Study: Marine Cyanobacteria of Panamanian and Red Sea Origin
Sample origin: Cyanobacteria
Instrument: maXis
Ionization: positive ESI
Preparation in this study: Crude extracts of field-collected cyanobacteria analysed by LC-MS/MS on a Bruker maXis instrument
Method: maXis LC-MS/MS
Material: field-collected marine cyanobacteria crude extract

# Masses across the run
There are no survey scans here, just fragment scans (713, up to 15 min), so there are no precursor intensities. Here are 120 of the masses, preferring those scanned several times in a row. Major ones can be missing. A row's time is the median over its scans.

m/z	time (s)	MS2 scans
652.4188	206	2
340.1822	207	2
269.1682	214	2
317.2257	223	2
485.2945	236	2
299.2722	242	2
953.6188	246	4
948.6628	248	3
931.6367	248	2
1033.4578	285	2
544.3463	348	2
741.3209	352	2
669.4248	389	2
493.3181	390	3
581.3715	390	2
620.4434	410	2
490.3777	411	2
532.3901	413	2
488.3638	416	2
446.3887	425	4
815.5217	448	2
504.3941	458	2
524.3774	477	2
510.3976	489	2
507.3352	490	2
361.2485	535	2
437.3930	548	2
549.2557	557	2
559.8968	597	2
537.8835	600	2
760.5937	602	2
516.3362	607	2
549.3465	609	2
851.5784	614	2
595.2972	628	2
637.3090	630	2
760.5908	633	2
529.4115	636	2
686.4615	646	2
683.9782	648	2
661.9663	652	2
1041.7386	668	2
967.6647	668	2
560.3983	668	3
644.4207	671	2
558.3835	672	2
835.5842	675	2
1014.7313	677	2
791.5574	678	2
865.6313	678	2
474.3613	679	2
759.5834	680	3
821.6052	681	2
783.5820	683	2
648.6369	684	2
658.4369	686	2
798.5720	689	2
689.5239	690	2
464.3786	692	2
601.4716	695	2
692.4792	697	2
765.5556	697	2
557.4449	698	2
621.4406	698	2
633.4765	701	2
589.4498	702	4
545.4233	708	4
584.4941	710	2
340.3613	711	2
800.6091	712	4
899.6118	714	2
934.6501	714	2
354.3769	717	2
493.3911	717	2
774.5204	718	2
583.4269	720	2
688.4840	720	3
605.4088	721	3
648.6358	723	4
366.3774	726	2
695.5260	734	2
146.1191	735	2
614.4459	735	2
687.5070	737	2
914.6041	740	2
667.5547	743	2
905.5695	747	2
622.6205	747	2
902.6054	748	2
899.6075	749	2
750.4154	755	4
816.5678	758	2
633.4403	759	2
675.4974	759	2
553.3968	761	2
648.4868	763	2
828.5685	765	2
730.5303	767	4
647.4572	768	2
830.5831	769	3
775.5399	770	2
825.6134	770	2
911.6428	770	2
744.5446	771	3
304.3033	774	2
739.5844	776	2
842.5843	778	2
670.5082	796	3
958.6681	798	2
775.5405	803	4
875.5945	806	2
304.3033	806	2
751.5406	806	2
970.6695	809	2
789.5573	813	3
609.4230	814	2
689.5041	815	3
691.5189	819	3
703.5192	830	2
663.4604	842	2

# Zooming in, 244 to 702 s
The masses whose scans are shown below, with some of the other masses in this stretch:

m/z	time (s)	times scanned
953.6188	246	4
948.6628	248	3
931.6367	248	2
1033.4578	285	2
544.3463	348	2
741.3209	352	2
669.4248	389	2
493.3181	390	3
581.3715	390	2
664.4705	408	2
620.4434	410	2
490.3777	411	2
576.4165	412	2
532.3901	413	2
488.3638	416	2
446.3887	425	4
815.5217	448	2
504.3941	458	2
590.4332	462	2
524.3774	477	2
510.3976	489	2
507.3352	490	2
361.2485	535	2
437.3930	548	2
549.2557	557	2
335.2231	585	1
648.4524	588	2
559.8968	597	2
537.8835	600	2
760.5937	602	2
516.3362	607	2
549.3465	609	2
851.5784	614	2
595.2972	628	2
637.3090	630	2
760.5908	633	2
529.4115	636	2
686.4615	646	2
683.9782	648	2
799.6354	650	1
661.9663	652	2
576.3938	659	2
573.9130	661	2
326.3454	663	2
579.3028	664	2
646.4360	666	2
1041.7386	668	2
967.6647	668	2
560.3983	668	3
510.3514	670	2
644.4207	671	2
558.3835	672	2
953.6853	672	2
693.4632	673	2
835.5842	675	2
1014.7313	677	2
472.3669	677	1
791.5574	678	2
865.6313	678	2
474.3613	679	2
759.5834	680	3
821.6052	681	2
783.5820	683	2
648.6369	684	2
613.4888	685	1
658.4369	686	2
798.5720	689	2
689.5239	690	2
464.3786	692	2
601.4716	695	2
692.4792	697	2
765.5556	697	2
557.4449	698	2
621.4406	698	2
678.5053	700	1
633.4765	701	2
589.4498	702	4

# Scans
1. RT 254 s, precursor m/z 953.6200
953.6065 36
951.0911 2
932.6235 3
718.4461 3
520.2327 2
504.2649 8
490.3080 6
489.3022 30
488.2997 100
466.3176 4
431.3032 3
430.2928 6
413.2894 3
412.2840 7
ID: Composition C52H86N2NaO12+; not identified further. Confidence 1.00. Class: Steroids and steroid derivatives.

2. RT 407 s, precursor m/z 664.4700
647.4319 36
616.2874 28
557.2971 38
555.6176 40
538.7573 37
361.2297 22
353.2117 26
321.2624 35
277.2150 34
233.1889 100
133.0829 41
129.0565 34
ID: Ion C34H66NO11+, likely [M+NH4]+ of C34H62O11; structure open. This scan alone may not settle the call. Confidence 0.77.
Chance of each structure for C34H62O11 [M+NH4]+:
  Oxtoxynol-10, CC(C)(C)CC(C)(C)c1ccc(OCCOCCOCCOCCOCCOCCOCCOCCOCCOCCO)cc1: 42%
  CCCCCCCCc1ccc(OCCOCCOCCOCCOCCOCCOCCOCCOCCOCCO)cc1: 7%
  CCCCCC(C)(C)c1ccc(OCCOCCOCCOCCOCCOCCOCCOCCOCCOCCO)cc1: 3%
  not listed: 48%
Peak assignments:
  m/z 647.4319 C34H63O11+ (loss of NH3)
  m/z 353.2117 C23H29O3+
  m/z 321.2624 C17H37O5+
  m/z 277.2150 C18H29O2+
  m/z 233.1889 C16H25O+
  m/z 129.0565 C6H9O3+

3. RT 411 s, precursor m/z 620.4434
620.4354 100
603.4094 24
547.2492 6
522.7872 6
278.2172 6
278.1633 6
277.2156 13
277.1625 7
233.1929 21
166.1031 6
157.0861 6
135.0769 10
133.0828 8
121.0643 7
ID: Tentative composition C32H62NO10+. This scan alone may not settle the call. Confidence 0.88.
Peak assignments:
  m/z 620.4354 C32H62NO10+ (precursor)
  m/z 603.4094 C32H59O10+ (loss of NH3)
  m/z 277.2156 C18H29O2+
  m/z 277.1625 C13H25O6+
  m/z 157.0861 C8H13O3+
  m/z 121.0643 C8H9O+

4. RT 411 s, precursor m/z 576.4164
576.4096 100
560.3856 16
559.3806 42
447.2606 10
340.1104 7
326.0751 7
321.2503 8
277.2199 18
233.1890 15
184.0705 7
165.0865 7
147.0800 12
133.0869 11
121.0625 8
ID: Composition C30H58NO9+; not identified further. This scan alone may not settle the call. Confidence 0.92.
Peak assignments:
  m/z 576.4096 C30H58NO9+ (precursor)
  m/z 559.3806 C30H55O9+ (loss of NH3)
  m/z 447.2606 C22H39O9+ (loss of C8H19N)
  m/z 233.1890 C16H25O+
  m/z 147.0800 C10H11O+
  m/z 133.0869 C6H13O3+

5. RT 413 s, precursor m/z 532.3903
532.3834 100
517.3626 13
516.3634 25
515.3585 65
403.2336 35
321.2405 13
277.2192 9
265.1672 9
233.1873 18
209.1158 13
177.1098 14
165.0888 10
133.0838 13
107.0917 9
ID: Likely CC(C)(C)CC(C)(C)c1ccc(OCCOCCOCCOCCOCCOCCOCCO)cc1 (C28H50O8, [M+NH4]+). Confidence 0.72. Class: Benzene and substituted derivatives.
Chance of each structure for C28H50O8 [M+NH4]+:
  CC(C)(C)CC(C)(C)c1ccc(OCCOCCOCCOCCOCCOCCOCCO)cc1: 72%
  CCCCCC(C)(C)c1ccc(OCCOCCOCCOCCOCCOCCOCCO)cc1: 4%
  not listed: 24%
Peak assignments:
  m/z 532.3834 C28H54NO8+ (precursor)
  m/z 515.3585 C28H51O8+ (loss of NH3)
  m/z 403.2336 C20H35O8+ (loss of C8H19N)
  m/z 277.2192 C18H29O2+
  m/z 209.1158 C12H17O3+

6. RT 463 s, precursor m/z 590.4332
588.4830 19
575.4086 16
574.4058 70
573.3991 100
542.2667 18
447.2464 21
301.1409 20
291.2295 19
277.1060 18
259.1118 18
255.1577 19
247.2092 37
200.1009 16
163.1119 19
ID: Tentatively CCCCCCCCCc1ccc(OCCOCCOCCOCCOCCOCCOCCOCCO)cc1 (C31H56O9, [M+NH4]+). This scan alone may not settle the call. Confidence 0.53.
Chance of each structure for C31H56O9 [M+NH4]+:
  CCCCCCCCCc1ccc(OCCOCCOCCOCCOCCOCCOCCOCCO)cc1: 53%
  not listed: 47%
Peak assignments:
  m/z 573.3991 C31H57O9+ (loss of NH3)
  m/z 301.1409 C18H21O4+
  m/z 291.2295 C19H31O2+
  m/z 277.1060 C15H17O5+
  m/z 259.1118 C19H15O+
  m/z 255.1577 C14H23O4+
  m/z 163.1119 C11H15O+

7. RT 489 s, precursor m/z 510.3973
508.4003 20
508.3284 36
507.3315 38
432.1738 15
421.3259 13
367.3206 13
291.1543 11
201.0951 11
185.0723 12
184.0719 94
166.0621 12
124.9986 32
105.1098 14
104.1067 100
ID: Likely the lipid LPC O-18:0 (C26H56NO6P, [M+H]+). This scan alone may not settle the call. Confidence 0.72.
Peak assignments:
  m/z 367.3206 C23H43O3+
  m/z 184.0719 C5H15NO4P+
  m/z 166.0621 C5H13NO3P+
  m/z 124.9986 C2H6O4P+
  m/z 104.1067 C5H14NO+

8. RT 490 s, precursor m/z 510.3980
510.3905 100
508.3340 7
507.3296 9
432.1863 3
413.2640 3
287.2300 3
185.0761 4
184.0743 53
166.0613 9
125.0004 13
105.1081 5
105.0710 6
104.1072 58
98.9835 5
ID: Likely the lipid LPC O-18:0 (C26H56NO6P, [M+H]+). Confidence 0.73.
Peak assignments:
  m/z 510.3905 C26H57NO6P+ (precursor)
  m/z 166.0613 C5H13NO3P+
  m/z 125.0004 C2H6O4P+
  m/z 105.0710 C8H9+
  m/z 104.1072 C5H14NO+
  m/z 98.9835 H4O4P+

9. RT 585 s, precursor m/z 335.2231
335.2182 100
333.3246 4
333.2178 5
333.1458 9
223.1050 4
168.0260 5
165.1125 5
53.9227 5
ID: Tentative composition C18H32NaO4+. This ion alone may not settle the call.

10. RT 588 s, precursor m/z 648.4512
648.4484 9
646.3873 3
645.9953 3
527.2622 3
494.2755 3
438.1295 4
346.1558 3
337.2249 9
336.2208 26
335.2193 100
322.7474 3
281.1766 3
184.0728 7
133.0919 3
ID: Tentative composition C36H64NaO8+. What was isolated is the M+1 isotope of that ion. Confidence 0.51.

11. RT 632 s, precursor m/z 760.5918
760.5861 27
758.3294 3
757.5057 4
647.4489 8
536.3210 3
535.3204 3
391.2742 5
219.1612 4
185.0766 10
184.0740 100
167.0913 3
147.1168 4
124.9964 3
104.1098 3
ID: [M+H]+ of PC 34:1, C42H82NO8P. Confidence 0.94.
Peak assignments:
  m/z 760.5861 C42H83NO8P+ (precursor)
  m/z 219.1612 C11H23O4+
  m/z 147.1168 C11H15+

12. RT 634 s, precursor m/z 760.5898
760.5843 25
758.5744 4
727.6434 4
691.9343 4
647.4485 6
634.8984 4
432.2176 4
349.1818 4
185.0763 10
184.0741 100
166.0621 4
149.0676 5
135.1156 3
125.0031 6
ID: Ion C42H83NO8P+, likely [M+H]+ of C42H82NO8P; structure open. Confidence 0.91. Class: Glycerophospholipids.

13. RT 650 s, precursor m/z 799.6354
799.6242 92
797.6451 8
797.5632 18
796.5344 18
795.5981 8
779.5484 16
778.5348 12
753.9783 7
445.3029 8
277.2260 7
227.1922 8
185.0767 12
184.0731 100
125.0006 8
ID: Tentatively the lipid SM 40:3;O3 (C45H87N2O7P, [M+H]+). Confidence 0.56.
Peak assignments:
  m/z 799.6242 C45H88N2O7P+ (precursor)
  m/z 184.0731 C5H15NO4P+
  m/z 125.0006 C2H6O4P+

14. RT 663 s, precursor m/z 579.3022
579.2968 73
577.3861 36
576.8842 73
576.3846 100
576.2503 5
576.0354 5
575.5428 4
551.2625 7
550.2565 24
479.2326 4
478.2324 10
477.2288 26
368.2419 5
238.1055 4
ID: Tentative composition C35H39N4O4+. This scan alone may not settle the call. Much of the strong signal is not assigned to this ion.

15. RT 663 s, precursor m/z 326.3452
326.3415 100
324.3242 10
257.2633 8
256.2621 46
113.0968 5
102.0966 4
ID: Ion C21H44NO+, likely [M+H]+ of C21H43NO; structure open. Confidence 0.98.
Peak assignments:
  m/z 326.3415 C21H44NO+ (precursor)
  m/z 256.2621 C16H34NO+ (loss of C5H10)
  m/z 113.0968 C7H13O+

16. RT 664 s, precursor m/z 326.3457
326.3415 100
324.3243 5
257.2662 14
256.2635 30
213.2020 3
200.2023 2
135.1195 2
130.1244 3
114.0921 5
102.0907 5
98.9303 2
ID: Tentatively amylamine-C16:0, CCCCCCCCCCCCCCCC(=O)NCCCCC or a related isomer (C21H43NO, [M+H]+). Confidence 0.59.
Peak assignments:
  m/z 326.3415 C21H44NO+ (precursor)
  m/z 256.2635 C16H34NO+ (loss of C5H10)
  m/z 200.2023 C12H26NO+ (loss of C9H18)
  m/z 130.1244 C7H16NO+ (loss of C14H28)
  m/z 114.0921 C6H12NO+
  m/z 102.0907 C5H12NO+

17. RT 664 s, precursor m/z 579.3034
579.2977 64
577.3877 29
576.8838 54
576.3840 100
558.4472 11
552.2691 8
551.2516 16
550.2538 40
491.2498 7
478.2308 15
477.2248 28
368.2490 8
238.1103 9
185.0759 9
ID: Tentative composition C35H39N4O4+. This scan alone may not settle the call. Much of the strong signal is not assigned to this ion.

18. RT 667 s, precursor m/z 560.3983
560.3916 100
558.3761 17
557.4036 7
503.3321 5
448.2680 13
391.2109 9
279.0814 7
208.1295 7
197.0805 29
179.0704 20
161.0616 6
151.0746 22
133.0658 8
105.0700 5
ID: Tentative composition C31H55NNaO6+. This scan alone may not settle the call. Confidence 0.57.
Peak assignments:
  m/z 560.3916 C31H55NNaO6+ (precursor)
  m/z 503.3321 C28H48NaO6+ (loss of C3H7N)
  m/z 448.2680 C23H39NNaO6+ (loss of C8H16)
  m/z 391.2109 C20H32NaO6+ (loss of C11H23N)
  m/z 208.1295 C10H19NNaO2+
  m/z 179.0704 C10H11O3+
  m/z 161.0616 C10H9O2+
  m/z 133.0658 C9H9O+
  m/z 105.0700 C8H9+

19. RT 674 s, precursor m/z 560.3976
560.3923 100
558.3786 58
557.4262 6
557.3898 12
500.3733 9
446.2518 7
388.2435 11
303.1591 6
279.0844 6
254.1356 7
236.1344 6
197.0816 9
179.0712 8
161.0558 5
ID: Tentative composition C31H55NNaO6+. This scan alone may not settle the call.

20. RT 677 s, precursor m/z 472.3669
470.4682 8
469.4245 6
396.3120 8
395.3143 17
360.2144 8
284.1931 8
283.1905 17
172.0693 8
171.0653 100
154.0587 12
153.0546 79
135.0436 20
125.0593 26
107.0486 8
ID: Ion C26H50NO6+, likely [M+NH4]+ of C26H46O6; structure open. Confidence 0.89.
Peak assignments:
  m/z 396.3120 C23H42NO4+ (loss of C3H8O2)
  m/z 395.3143 C24H43O4+ (loss of C2H7NO2)
  m/z 283.1905 C16H27O4+ (loss of C10H23NO2)
  m/z 171.0653 C8H11O4+
  m/z 153.0546 C8H9O3+
  m/z 135.0436 C8H7O2+
  m/z 125.0593 C7H9O2+
  m/z 107.0486 C7H7O+

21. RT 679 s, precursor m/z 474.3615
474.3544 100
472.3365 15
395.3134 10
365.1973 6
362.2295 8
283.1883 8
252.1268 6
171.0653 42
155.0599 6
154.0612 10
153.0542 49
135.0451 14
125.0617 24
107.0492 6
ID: Tentative composition C29H48NO4+. This scan alone may not settle the call. Confidence 0.76.
Peak assignments:
  m/z 474.3544 C29H48NO4+ (precursor)
  m/z 395.3134 C24H43O4+ (loss of C5H5N)
  m/z 362.2295 C21H32NO4+ (loss of C8H16)
  m/z 283.1883 C16H27O4+ (loss of C13H21N)
  m/z 171.0653 C8H11O4+
  m/z 153.0542 C8H9O3+
  m/z 135.0451 C8H7O2+
  m/z 125.0617 C7H9O2+
  m/z 107.0492 C7H7O+

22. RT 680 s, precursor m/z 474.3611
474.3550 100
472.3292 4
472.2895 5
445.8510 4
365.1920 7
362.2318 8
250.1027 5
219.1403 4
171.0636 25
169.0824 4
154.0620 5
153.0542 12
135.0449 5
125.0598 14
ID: Tentative composition C29H48NO4+. This scan alone may not settle the call. Confidence 0.81.
Peak assignments:
  m/z 474.3550 C29H48NO4+ (precursor)
  m/z 362.2318 C21H32NO4+ (loss of C8H16)
  m/z 219.1403 C14H19O2+
  m/z 171.0636 C8H11O4+
  m/z 153.0542 C8H9O3+
  m/z 135.0449 C8H7O2+
  m/z 125.0598 C7H9O2+

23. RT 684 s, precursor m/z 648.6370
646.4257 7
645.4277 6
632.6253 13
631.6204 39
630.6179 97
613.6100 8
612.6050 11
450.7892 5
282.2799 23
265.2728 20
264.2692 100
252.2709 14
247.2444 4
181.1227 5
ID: Ion C42H82NO3+, likely [M+H]+ of C42H81NO3; structure open. Confidence 0.93. Class: Sphingolipids.
Peak assignments:
  m/z 630.6179 C42H80NO2+ (loss of H2O)
  m/z 612.6050 C42H78NO+ (loss of 2 H2O)
  m/z 282.2799 C18H36NO+
  m/z 264.2692 C18H34N+
  m/z 252.2709 C17H34N+
  m/z 181.1227 C11H17O2+

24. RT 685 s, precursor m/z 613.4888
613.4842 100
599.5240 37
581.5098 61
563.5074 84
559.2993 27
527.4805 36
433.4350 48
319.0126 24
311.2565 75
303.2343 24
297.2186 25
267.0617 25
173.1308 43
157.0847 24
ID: Tentative composition C39H65O5+. This scan alone may not settle the call. Much of the strong signal is not assigned to this ion.

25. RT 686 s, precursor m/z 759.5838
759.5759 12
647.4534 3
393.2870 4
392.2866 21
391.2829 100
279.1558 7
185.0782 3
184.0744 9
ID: Tentative composition C44H80NaO8+. Confidence 0.78.
Peak assignments:
  m/z 759.5759 C44H80NaO8+ (precursor)
  m/z 279.1558 C14H24NaO4+

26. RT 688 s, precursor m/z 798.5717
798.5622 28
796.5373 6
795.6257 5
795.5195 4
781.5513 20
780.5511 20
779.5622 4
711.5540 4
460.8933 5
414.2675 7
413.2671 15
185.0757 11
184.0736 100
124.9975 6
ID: Likely the lipid PC 36:4;O (C44H80NO9P, [M+H]+). Confidence 0.89.
Peak assignments:
  m/z 798.5622 C44H81NO9P+ (precursor)
  m/z 780.5511 C44H79NO8P+ (loss of H2O)

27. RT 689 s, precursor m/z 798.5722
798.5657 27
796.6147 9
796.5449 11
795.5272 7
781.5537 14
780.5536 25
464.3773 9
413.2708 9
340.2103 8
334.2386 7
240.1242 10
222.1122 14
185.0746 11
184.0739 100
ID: Likely the lipid PC 36:4;O (C44H80NO9P, [M+H]+). This scan alone may not settle the call. Confidence 0.87.
Peak assignments:
  m/z 798.5657 C44H81NO9P+ (precursor)
  m/z 780.5536 C44H79NO8P+ (loss of H2O)
  m/z 340.2103 C18H30NO5+
  m/z 334.2386 C20H32NO3+
  m/z 240.1242 C12H18NO4+
  m/z 222.1122 C12H16NO3+

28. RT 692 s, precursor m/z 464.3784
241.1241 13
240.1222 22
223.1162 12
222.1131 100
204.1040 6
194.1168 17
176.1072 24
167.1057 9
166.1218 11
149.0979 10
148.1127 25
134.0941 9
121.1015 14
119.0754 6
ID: Composition C28H50NO4+; not identified further. Confidence 0.93. Class: Fatty Acyls.
Peak assignments:
  m/z 241.1241 C16H17O2+
  m/z 240.1222 C12H18NO4+
  m/z 222.1131 C12H16NO3+
  m/z 204.1040 C12H14NO2+
  m/z 194.1168 C11H16NO2+
  m/z 176.1072 C11H14NO+
  m/z 167.1057 C10H15O2+
  m/z 166.1218 C10H16NO+
  m/z 149.0979 C10H13O+
  m/z 148.1127 C10H14N+
  m/z 121.1015 C9H13+

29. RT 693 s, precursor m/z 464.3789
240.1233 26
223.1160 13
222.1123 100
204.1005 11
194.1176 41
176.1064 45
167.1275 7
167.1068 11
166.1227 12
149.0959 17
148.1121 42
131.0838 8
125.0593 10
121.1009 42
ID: Composition C28H50NO4+; not identified further. Confidence 0.93. Class: Fatty Acyls.
Peak assignments:
  m/z 240.1233 C12H18NO4+
  m/z 222.1123 C12H16NO3+
  m/z 204.1005 C12H14NO2+
  m/z 194.1176 C11H16NO2+
  m/z 176.1064 C11H14NO+
  m/z 167.1068 C10H15O2+
  m/z 166.1227 C10H16NO+
  m/z 149.0959 C10H13O+
  m/z 148.1121 C10H14N+
  m/z 131.0838 C10H11+
  m/z 125.0593 C7H9O2+
  m/z 121.1009 C9H13+

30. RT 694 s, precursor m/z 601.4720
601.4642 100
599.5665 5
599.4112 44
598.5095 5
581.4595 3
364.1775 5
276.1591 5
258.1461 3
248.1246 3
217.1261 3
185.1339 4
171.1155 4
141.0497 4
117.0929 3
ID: Tentative composition C32H66NaO8+. This ion alone may not settle the call.

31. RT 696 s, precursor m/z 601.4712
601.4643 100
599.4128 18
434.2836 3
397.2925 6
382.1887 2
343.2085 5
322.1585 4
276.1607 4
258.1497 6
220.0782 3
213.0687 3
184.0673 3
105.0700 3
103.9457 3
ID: Tentative composition C32H66NaO8+. This ion alone may not settle the call.

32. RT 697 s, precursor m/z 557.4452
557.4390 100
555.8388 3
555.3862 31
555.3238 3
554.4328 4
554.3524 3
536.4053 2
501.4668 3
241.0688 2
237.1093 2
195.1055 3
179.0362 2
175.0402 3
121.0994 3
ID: Tentative composition C30H62NaO7+. This ion alone may not settle the call.

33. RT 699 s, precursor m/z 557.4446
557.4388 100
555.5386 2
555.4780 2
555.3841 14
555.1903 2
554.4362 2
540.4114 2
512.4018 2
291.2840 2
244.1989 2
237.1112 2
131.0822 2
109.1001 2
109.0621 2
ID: Tentative composition C30H62NaO7+. This ion alone may not settle the call.

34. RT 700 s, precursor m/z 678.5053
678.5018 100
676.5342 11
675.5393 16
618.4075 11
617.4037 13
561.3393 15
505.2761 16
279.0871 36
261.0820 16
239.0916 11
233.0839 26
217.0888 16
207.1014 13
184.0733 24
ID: Tentative composition C36H73NO8P+.

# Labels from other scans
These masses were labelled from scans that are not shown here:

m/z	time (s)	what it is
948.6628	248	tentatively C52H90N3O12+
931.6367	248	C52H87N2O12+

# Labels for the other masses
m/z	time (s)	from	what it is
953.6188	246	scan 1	C52H86N2NaO12+
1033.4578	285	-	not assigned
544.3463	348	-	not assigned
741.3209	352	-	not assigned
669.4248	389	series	likely a PEG-type polymer or detergent, one of a series 44.026 Da apart in neutral mass
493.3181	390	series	likely a PEG-type polymer or detergent, one of a series 44.026 Da apart in neutral mass
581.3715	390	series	likely a PEG-type polymer or detergent, one of a series 44.026 Da apart in neutral mass
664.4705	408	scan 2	probably C34H62O11 [M+NH4]+, in a PEG-type series, so probably a contaminant
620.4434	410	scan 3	tentatively C32H62NO10+, in a PEG-type series, so probably a contaminant
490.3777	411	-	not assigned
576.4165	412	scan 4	probably C30H58NO9+, in a PEG-type series, so probably a contaminant
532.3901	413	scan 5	likely CC(C)(C)CC(C)(C)c1ccc(OCCOCCOCCOCCOCCOCCOCCO)cc1, C28H50O8 [M+NH4]+, usually a lab contaminant
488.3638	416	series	likely a PEG-type polymer or detergent, one of a series 44.026 Da apart in neutral mass
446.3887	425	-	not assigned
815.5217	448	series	likely a PEG-type polymer or detergent, one of a series 44.026 Da apart in neutral mass
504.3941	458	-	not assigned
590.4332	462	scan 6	tentatively CCCCCCCCCc1ccc(OCCOCCOCCOCCOCCOCCOCCOCCO)cc1, C31H56O9 [M+NH4]+, usually a lab contaminant
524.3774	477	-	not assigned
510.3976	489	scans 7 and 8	likely LPC O-18:0, C26H56NO6P [M+H]+
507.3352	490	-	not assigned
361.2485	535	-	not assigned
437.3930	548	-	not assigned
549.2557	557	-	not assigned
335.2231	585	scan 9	tentatively C18H32NaO4+
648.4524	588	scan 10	perhaps an isotope peak of C36H64NaO8+
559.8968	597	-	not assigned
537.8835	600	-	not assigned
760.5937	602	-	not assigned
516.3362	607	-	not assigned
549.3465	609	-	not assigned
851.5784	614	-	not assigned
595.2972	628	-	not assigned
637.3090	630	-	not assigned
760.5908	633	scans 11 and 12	PC 34:1, C42H82NO8P [M+H]+
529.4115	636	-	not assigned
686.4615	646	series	likely a PEG-type polymer or detergent, one of a series 44.026 Da apart in neutral mass
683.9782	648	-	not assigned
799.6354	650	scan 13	tentatively SM 40:3;O3, C45H87N2O7P [M+H]+
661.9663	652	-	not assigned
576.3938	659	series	likely a PEG-type polymer or detergent, one of a series 44.026 Da apart in neutral mass
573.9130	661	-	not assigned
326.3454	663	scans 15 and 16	tentatively amylamine-C16:0 or an isomer, C21H43NO [M+H]+, usually a lab contaminant
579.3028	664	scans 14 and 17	tentatively C35H39N4O4+ (the spectrum may be mixed)
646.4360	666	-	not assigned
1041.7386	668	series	likely a PEG-type polymer or detergent, one of a series 44.026 Da apart in neutral mass
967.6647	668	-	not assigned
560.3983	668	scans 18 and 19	tentatively C31H55NNaO6+
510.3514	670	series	likely a PEG-type polymer or detergent, one of a series 44.026 Da apart in neutral mass
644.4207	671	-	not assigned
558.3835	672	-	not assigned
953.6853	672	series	likely a PEG-type polymer or detergent, one of a series 44.026 Da apart in neutral mass
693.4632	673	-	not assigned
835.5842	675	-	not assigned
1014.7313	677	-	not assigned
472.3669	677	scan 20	probably C26H46O6 [M+NH4]+
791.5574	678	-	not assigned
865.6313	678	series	likely a PEG-type polymer or detergent, one of a series 44.026 Da apart in neutral mass
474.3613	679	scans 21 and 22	tentatively C29H48NO4+
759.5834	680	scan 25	tentatively C44H80NaO8+
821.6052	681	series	likely a PEG-type polymer or detergent, one of a series 44.026 Da apart in neutral mass
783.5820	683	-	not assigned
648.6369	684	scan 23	probably C42H81NO3 [M+H]+
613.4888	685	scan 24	tentatively C39H65O5+ (the spectrum may be mixed)
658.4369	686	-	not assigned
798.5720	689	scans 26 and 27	likely PC 36:4;O, C44H80NO9P [M+H]+
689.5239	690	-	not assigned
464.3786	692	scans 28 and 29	C28H50NO4+
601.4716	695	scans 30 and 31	tentatively C32H66NaO8+
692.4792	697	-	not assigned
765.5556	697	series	likely a PEG-type polymer or detergent, one of a series 44.026 Da apart in neutral mass
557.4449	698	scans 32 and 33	tentatively C30H62NaO7+
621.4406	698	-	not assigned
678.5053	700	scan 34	tentatively C36H73NO8P+
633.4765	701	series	likely a PEG-type polymer or detergent, one of a series 44.026 Da apart in neutral mass
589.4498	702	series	likely a PEG-type polymer or detergent, one of a series 44.026 Da apart in neutral mass